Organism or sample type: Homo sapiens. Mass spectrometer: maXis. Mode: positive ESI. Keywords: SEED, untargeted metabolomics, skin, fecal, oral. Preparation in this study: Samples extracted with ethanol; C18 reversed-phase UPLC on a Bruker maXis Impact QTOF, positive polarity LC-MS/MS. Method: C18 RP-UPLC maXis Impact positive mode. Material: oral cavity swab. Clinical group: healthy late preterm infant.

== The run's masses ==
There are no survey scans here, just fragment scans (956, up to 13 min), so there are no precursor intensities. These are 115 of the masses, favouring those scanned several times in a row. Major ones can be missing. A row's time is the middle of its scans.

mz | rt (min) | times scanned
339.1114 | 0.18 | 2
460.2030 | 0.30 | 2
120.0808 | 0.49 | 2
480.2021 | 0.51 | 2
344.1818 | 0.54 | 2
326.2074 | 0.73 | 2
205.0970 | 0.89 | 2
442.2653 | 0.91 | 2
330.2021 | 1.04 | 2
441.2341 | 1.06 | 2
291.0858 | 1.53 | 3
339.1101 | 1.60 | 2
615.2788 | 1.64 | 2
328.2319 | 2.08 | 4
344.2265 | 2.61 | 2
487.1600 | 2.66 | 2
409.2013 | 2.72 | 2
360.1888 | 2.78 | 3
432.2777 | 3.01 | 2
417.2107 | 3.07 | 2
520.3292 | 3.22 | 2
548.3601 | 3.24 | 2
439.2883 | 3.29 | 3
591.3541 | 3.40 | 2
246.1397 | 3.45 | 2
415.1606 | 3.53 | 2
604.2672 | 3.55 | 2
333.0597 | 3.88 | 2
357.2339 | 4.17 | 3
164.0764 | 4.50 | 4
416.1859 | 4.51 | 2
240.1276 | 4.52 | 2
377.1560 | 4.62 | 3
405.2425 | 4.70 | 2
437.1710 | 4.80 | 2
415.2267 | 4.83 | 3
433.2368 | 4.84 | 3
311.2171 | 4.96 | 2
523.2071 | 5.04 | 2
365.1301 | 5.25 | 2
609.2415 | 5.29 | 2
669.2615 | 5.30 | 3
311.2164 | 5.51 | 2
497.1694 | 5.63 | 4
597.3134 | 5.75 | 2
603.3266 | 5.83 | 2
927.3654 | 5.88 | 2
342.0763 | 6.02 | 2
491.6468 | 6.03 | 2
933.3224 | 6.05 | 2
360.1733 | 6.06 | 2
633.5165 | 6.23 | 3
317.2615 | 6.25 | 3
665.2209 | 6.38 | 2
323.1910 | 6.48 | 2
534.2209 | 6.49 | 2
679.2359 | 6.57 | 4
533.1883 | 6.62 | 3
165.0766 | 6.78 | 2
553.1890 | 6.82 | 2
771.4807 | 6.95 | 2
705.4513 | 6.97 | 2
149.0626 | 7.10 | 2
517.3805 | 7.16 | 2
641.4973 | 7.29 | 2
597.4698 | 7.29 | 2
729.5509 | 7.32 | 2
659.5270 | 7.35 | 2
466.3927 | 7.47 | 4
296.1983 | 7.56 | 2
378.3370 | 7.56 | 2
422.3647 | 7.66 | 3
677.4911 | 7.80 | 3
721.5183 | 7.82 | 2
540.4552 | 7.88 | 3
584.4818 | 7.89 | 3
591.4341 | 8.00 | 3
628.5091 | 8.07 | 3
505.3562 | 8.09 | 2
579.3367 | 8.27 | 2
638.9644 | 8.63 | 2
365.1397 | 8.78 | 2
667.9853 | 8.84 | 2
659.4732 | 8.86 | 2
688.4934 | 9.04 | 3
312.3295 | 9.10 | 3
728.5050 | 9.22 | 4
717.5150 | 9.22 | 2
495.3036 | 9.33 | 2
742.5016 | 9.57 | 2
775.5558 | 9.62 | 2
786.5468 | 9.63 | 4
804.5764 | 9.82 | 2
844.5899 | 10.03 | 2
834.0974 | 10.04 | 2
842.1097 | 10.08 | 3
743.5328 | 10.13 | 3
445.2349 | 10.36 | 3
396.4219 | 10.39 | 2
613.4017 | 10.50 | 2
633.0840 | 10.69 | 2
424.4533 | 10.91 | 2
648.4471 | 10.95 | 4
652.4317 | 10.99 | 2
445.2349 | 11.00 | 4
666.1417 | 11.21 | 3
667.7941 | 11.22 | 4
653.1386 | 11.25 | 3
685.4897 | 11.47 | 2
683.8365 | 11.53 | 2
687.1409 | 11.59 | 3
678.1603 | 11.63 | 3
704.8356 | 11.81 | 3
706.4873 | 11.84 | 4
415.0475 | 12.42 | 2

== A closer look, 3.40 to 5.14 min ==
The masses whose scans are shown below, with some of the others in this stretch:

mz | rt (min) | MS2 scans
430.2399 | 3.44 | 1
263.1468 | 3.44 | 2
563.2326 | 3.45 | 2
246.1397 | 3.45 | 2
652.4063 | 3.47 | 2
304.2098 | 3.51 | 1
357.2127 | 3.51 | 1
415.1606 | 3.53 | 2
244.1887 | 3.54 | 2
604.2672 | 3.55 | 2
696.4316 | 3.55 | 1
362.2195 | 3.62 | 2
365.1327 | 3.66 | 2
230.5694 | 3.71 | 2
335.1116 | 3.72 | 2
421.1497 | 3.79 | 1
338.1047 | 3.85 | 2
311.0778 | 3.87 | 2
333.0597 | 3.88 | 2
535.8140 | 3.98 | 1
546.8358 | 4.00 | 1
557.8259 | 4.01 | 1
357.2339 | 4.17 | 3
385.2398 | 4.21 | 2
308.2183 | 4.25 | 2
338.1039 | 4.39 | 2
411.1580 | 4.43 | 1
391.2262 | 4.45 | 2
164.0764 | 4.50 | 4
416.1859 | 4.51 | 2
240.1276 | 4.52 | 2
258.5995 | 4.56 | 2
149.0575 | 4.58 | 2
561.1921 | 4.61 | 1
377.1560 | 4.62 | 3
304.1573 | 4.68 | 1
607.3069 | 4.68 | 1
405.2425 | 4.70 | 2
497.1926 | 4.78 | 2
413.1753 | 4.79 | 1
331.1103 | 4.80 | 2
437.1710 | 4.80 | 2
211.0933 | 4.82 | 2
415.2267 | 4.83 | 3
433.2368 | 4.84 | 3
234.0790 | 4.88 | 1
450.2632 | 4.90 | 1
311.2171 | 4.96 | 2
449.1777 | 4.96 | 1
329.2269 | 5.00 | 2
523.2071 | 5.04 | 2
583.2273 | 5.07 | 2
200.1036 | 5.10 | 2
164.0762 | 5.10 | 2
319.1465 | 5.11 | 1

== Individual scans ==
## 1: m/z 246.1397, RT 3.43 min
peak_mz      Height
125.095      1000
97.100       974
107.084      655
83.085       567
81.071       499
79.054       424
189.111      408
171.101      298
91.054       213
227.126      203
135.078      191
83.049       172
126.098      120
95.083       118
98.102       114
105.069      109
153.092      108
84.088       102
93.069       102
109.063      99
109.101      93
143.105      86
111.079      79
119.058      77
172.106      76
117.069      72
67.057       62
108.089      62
Small ions: 81.071 C6H9+.

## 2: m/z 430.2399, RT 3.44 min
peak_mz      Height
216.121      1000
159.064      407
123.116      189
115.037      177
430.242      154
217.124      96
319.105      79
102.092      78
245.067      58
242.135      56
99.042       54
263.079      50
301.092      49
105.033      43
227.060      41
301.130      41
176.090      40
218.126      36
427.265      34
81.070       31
[M+H]+ of C21H35NO8, probably COC(=O)CCC(=O)OCCN1C(C)(C)CC(OC(=O)CCC(=O)OC)CC1(C)C. Class: Carboxylic acids and derivatives.
Peak formulas, by exact mass:
430.242 C21H36NO8+ precursor
301.130 C14H21O7+
301.092 C13H17O8+
216.121 C10H18NO4+
176.090 C7H14NO4+
159.064 C7H11O4+ (*CCOC(=O)CCC(=O)OC)
123.116 C9H15+
105.033 C7H5O+
102.092 C5H12NO+
99.042 C5H7O2+
Chance of each structure for C21H35NO8 [M+H]+:
76% COC(=O)CCC(=O)OCCN1C(C)(C)CC(OC(=O)CCC(=O)OC)CC1(C)C
24% other

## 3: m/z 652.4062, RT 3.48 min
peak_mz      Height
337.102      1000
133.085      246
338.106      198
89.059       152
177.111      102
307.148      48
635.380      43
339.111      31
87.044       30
Tentative composition C28H62NO15+.

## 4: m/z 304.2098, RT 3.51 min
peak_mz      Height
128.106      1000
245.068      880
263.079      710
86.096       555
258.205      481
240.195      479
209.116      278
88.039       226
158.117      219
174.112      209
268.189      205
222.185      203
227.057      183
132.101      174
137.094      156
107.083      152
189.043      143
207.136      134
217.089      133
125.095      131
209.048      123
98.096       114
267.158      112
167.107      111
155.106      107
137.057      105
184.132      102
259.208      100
Tentative composition C15H30NO5+.
Peak formulas, by exact mass:
268.189 C15H26NO3+
258.205 C14H28NO3+
240.195 C14H26NO2+
222.185 C14H24NO+
209.116 C12H17O3+
207.136 C13H19O2+
184.132 C10H18NO2+
174.112 C8H16NO3+
167.107 C10H15O2+
158.117 C8H16NO2+
155.106 C9H15O2+
137.094 C9H13O+
132.101 C6H14NO2+
128.106 C7H14NO+
125.095 C8H13O+
98.096 C6H12N+
88.039 C3H6NO2+
86.096 C5H12N+

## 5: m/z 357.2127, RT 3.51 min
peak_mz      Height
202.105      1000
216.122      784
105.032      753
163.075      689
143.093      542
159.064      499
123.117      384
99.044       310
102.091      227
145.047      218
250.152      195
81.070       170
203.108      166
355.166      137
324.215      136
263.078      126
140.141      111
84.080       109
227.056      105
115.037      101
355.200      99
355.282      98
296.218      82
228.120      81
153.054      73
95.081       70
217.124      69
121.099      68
Small ions: 123.117 C9H15+, 84.080 C5H10N+, 81.070 C6H9+.

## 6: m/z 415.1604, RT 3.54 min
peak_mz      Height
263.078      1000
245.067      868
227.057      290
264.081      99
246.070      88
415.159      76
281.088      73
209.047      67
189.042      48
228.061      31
Tentative composition C19H27O10+. May be an in-source fragment.

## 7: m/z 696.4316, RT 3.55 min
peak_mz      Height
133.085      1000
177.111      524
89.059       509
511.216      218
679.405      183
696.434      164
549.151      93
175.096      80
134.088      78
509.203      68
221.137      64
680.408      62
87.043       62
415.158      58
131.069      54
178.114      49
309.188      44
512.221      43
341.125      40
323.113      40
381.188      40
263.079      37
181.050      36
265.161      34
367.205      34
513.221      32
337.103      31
[M+NH4]+ of C30H62O16, probably HO-PEG15-OH, OCCOCCOCCOCCOCCOCCOCCOCCOCCOCCOCCOCCOCCOCCOCCO. Class: Organooxygen compounds. A better scan would help confirm this.
Peak formulas, by exact mass:
696.434 C30H66NO16+ precursor
679.405 C30H63O16+
381.188 C20H29O7+
323.113 C16H19O7+
309.188 C14H29O7+ (*CCOCCOCCOCCOCCOCCOCCO)
221.137 C10H21O5+ (*CCOCCOCCOCCOCCO)
177.111 C8H17O4+ (*CCOCCOCCOCCO)
175.096 C8H15O4+
133.085 C6H13O3+ (*CCOCCOCCO)
131.069 C6H11O3+
89.059 C4H9O2+ (*CCOCCO)
87.043 C4H7O2+
Chance of each structure for C30H62O16 [M+NH4]+:
78% HO-PEG15-OH, OCCOCCOCCOCCOCCOCCOCCOCCOCCOCCOCCOCCOCCOCCOCCO
22% other

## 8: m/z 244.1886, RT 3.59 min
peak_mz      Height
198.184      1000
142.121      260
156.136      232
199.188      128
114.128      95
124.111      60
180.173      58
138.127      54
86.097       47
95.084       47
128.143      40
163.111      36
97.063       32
C13H26NO3+; most likely C13H25NO3 as [M+H]+. No structure assigned. Class: Carboxylic acids and derivatives.
Peak formulas, by exact mass:
198.184 C12H24NO+
180.173 C12H22N+
156.136 C9H18NO+
142.121 C8H16NO+
138.127 C9H16N+
128.143 C8H18N+
124.111 C8H14N+
114.128 C7H16N+
95.084 C7H11+
86.097 C5H12N+

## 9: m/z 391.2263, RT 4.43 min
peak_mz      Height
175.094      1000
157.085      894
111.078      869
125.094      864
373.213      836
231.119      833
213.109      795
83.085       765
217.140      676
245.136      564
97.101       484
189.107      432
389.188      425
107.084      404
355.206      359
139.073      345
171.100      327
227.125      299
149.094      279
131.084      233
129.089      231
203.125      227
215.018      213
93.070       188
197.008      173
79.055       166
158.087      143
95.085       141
Likely Lubiprostone, CCCCC(F)(F)C1(O)CCC2C(CC(=O)C2CCCCCCC(=O)O)O1 or a close isomer (C20H32F2O5, [M+H]+). A better scan would help confirm this.
Peak formulas, by exact mass:
355.206 C20H29F2O3+
231.119 C12H17F2O2+
217.140 C12H19F2O+
213.109 C12H15F2O+
203.125 C11H17F2O+
175.094 C8H15O4+
171.100 C9H15O3+
157.085 C8H13O3+
149.094 C10H13O+
131.084 C10H11+
125.094 C8H13O+
107.084 C8H11+
97.101 C7H13+
95.085 C7H11+
83.085 C6H11+
Chance of each structure for C20H32F2O5 [M+H]+:
11% Lubiprostone, CCCCC(F)(F)C1(O)CCC2C(CC(=O)C2CCCCCCC(=O)O)O1
89% other

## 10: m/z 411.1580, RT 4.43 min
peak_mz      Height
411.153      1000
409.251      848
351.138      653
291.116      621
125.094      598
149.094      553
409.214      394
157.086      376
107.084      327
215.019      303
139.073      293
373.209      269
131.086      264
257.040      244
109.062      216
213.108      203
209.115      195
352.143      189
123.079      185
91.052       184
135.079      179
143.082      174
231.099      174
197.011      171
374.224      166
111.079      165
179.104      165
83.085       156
Neutral losses: C2H4O2 to 351.138. Small ions: 131.086 C10H11+, 83.085 C6H11+.

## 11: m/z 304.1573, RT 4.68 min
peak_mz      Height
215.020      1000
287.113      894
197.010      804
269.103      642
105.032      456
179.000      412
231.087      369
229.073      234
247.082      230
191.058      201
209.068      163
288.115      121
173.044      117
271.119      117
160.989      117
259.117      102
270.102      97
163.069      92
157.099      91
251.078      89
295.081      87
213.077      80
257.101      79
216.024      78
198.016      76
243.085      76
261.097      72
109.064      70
Reads as calcium adduct ion (CaC16H26NO2+).

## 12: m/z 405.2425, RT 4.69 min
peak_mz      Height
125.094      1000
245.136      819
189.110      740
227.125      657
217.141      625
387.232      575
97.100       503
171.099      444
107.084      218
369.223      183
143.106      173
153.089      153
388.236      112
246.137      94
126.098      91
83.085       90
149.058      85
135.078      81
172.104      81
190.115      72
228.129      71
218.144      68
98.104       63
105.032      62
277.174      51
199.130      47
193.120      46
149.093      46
Neutral losses: H2O to 387.232, 2 H2O to 369.223. Small ions: 97.100 C7H13+, 83.085 C6H11+.

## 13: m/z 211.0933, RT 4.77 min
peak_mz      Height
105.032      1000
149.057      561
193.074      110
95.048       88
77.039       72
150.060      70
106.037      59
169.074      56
No confident match or formula.

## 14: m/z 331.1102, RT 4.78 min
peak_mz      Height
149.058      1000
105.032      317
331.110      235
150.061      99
Tentative formulas, best first: C11H20N2NaO8+ 0.47.

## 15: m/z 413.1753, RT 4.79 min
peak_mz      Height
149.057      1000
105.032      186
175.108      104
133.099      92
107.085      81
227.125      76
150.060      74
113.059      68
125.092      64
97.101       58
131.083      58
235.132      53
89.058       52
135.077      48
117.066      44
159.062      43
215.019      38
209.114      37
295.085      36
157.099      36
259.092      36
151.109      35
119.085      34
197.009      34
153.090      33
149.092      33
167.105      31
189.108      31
Small ions: 97.101 C7H13+, 89.058 C4H9O2+.

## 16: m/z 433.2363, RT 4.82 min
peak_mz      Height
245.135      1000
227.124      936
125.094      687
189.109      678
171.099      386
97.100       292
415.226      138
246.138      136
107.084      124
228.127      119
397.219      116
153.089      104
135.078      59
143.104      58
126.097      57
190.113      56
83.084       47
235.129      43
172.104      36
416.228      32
Neutral losses: H2O to 415.226. Small ions: 97.100 C7H13+.

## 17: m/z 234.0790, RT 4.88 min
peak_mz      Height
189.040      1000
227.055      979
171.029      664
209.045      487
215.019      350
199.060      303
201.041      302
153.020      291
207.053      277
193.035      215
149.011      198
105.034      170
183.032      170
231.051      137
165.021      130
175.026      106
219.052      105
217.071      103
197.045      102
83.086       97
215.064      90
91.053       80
Likely metal adduct ion.

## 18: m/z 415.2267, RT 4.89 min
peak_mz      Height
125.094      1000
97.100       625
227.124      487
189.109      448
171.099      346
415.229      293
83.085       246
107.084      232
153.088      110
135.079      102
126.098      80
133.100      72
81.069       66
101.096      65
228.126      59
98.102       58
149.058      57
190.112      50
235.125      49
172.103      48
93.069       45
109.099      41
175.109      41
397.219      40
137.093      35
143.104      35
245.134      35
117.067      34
Small ions: 97.100 C7H13+, 83.085 C6H11+.

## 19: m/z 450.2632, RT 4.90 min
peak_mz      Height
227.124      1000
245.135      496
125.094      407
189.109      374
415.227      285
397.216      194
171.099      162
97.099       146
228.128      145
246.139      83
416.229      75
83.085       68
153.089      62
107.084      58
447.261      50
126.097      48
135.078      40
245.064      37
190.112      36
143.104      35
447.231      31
Neutral losses: H2O + NH3 to 415.227. Small ions: 83.085 C6H11+.

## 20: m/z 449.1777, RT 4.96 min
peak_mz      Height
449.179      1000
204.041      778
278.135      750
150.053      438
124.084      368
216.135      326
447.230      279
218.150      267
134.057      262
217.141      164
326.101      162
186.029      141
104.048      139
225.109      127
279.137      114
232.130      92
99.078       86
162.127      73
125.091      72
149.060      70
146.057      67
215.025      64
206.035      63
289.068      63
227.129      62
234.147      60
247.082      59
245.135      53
Tentative composition C21H30NaO9+. A better scan would help confirm this.
Peak formulas, by exact mass:
449.179 C21H30NaO9+ precursor
289.068 C13H14NaO6+
247.082 C10H15O7+
245.135 C10H22NaO5+
227.129 C12H19O4+
225.109 C10H18NaO4+
217.141 C11H21O4+
149.060 C9H9O2+

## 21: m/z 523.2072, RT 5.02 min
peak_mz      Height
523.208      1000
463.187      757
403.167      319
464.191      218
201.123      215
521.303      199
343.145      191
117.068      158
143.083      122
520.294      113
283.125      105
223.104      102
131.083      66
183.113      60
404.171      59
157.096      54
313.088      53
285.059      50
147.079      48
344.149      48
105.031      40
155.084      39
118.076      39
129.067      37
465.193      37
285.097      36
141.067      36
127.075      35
Neutral losses: C2H4O2 to 463.187, C6H12O6 to 343.145.

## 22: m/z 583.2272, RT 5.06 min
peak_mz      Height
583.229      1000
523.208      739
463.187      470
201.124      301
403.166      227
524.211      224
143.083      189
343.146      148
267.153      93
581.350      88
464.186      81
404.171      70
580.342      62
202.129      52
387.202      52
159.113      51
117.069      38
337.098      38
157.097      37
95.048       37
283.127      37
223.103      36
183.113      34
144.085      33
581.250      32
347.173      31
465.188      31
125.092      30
Neutral losses: C2H4O2 to 523.208, C6H12O6 to 403.166.

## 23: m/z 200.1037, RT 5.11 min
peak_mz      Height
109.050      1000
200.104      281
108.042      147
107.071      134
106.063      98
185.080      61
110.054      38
Tentative composition C8H14N3O3+. A better scan would help confirm this. Some main peaks are unassigned, so the spectrum may be mixed.

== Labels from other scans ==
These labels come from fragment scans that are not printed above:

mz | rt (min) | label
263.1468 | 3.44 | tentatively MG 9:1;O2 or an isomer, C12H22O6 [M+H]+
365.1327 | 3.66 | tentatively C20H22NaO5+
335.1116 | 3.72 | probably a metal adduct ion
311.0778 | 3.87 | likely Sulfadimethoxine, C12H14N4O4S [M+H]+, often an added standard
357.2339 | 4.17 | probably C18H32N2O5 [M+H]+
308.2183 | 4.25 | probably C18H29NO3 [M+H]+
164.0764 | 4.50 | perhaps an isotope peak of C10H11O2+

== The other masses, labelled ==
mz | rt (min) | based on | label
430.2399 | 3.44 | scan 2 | likely COC(=O)CCC(=O)OCCN1C(C)(C)CC(OC(=O)CCC(=O)OC)CC1(C)C, C21H35NO8 [M+H]+, usually a lab contaminant
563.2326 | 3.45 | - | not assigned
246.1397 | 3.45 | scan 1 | not assigned
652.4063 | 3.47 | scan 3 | tentatively C28H62NO15+, in a PEG-type series, so probably a contaminant
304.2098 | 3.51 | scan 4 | tentatively C15H30NO5+
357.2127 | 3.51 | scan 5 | not assigned
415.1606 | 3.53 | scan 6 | tentatively C19H27O10+
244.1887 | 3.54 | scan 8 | probably C13H25NO3 [M+H]+
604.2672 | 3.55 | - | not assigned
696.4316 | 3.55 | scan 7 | likely HO-PEG15-OH, C30H62O16 [M+NH4]+, usually a lab contaminant
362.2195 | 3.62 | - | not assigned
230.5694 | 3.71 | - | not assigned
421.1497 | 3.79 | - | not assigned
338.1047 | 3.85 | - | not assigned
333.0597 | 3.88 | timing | probably [M+Na]+ of the molecule that gives 311.0778 (likely Sulfadimethoxine), often an added standard
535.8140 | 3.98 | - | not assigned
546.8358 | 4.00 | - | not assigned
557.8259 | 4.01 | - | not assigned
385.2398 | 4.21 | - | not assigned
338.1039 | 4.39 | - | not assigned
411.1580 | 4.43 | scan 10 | not assigned
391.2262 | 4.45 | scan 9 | likely Lubiprostone or an isomer, C20H32F2O5 [M+H]+
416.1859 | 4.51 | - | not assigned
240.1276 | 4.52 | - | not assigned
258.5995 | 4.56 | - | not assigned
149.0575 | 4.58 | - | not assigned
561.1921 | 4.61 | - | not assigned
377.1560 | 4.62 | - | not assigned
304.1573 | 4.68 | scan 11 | probably a calcium adduct ion
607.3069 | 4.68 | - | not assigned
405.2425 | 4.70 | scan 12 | not assigned
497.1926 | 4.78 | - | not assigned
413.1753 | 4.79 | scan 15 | not assigned
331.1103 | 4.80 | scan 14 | not assigned
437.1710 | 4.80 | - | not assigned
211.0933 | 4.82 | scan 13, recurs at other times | not assigned (perhaps background, or a peak's tail)
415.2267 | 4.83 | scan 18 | not assigned
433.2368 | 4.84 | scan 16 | not assigned
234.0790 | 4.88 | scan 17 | probably a metal adduct ion
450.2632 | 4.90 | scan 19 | not assigned
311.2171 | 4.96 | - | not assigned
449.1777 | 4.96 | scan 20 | tentatively C21H30NaO9+
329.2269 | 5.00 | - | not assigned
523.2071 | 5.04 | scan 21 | not assigned
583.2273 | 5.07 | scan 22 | not assigned
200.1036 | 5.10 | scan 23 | tentatively C8H14N3O3+ (the spectrum may be mixed)
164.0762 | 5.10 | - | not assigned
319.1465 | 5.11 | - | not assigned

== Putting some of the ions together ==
- At 3.87 min, 2 masses probably come from one molecule, likely Sulfadimethoxine (C12H14N4O4S), often an added standard: 311.0778 [M+H]+ and 333.0597 [M+Na]+.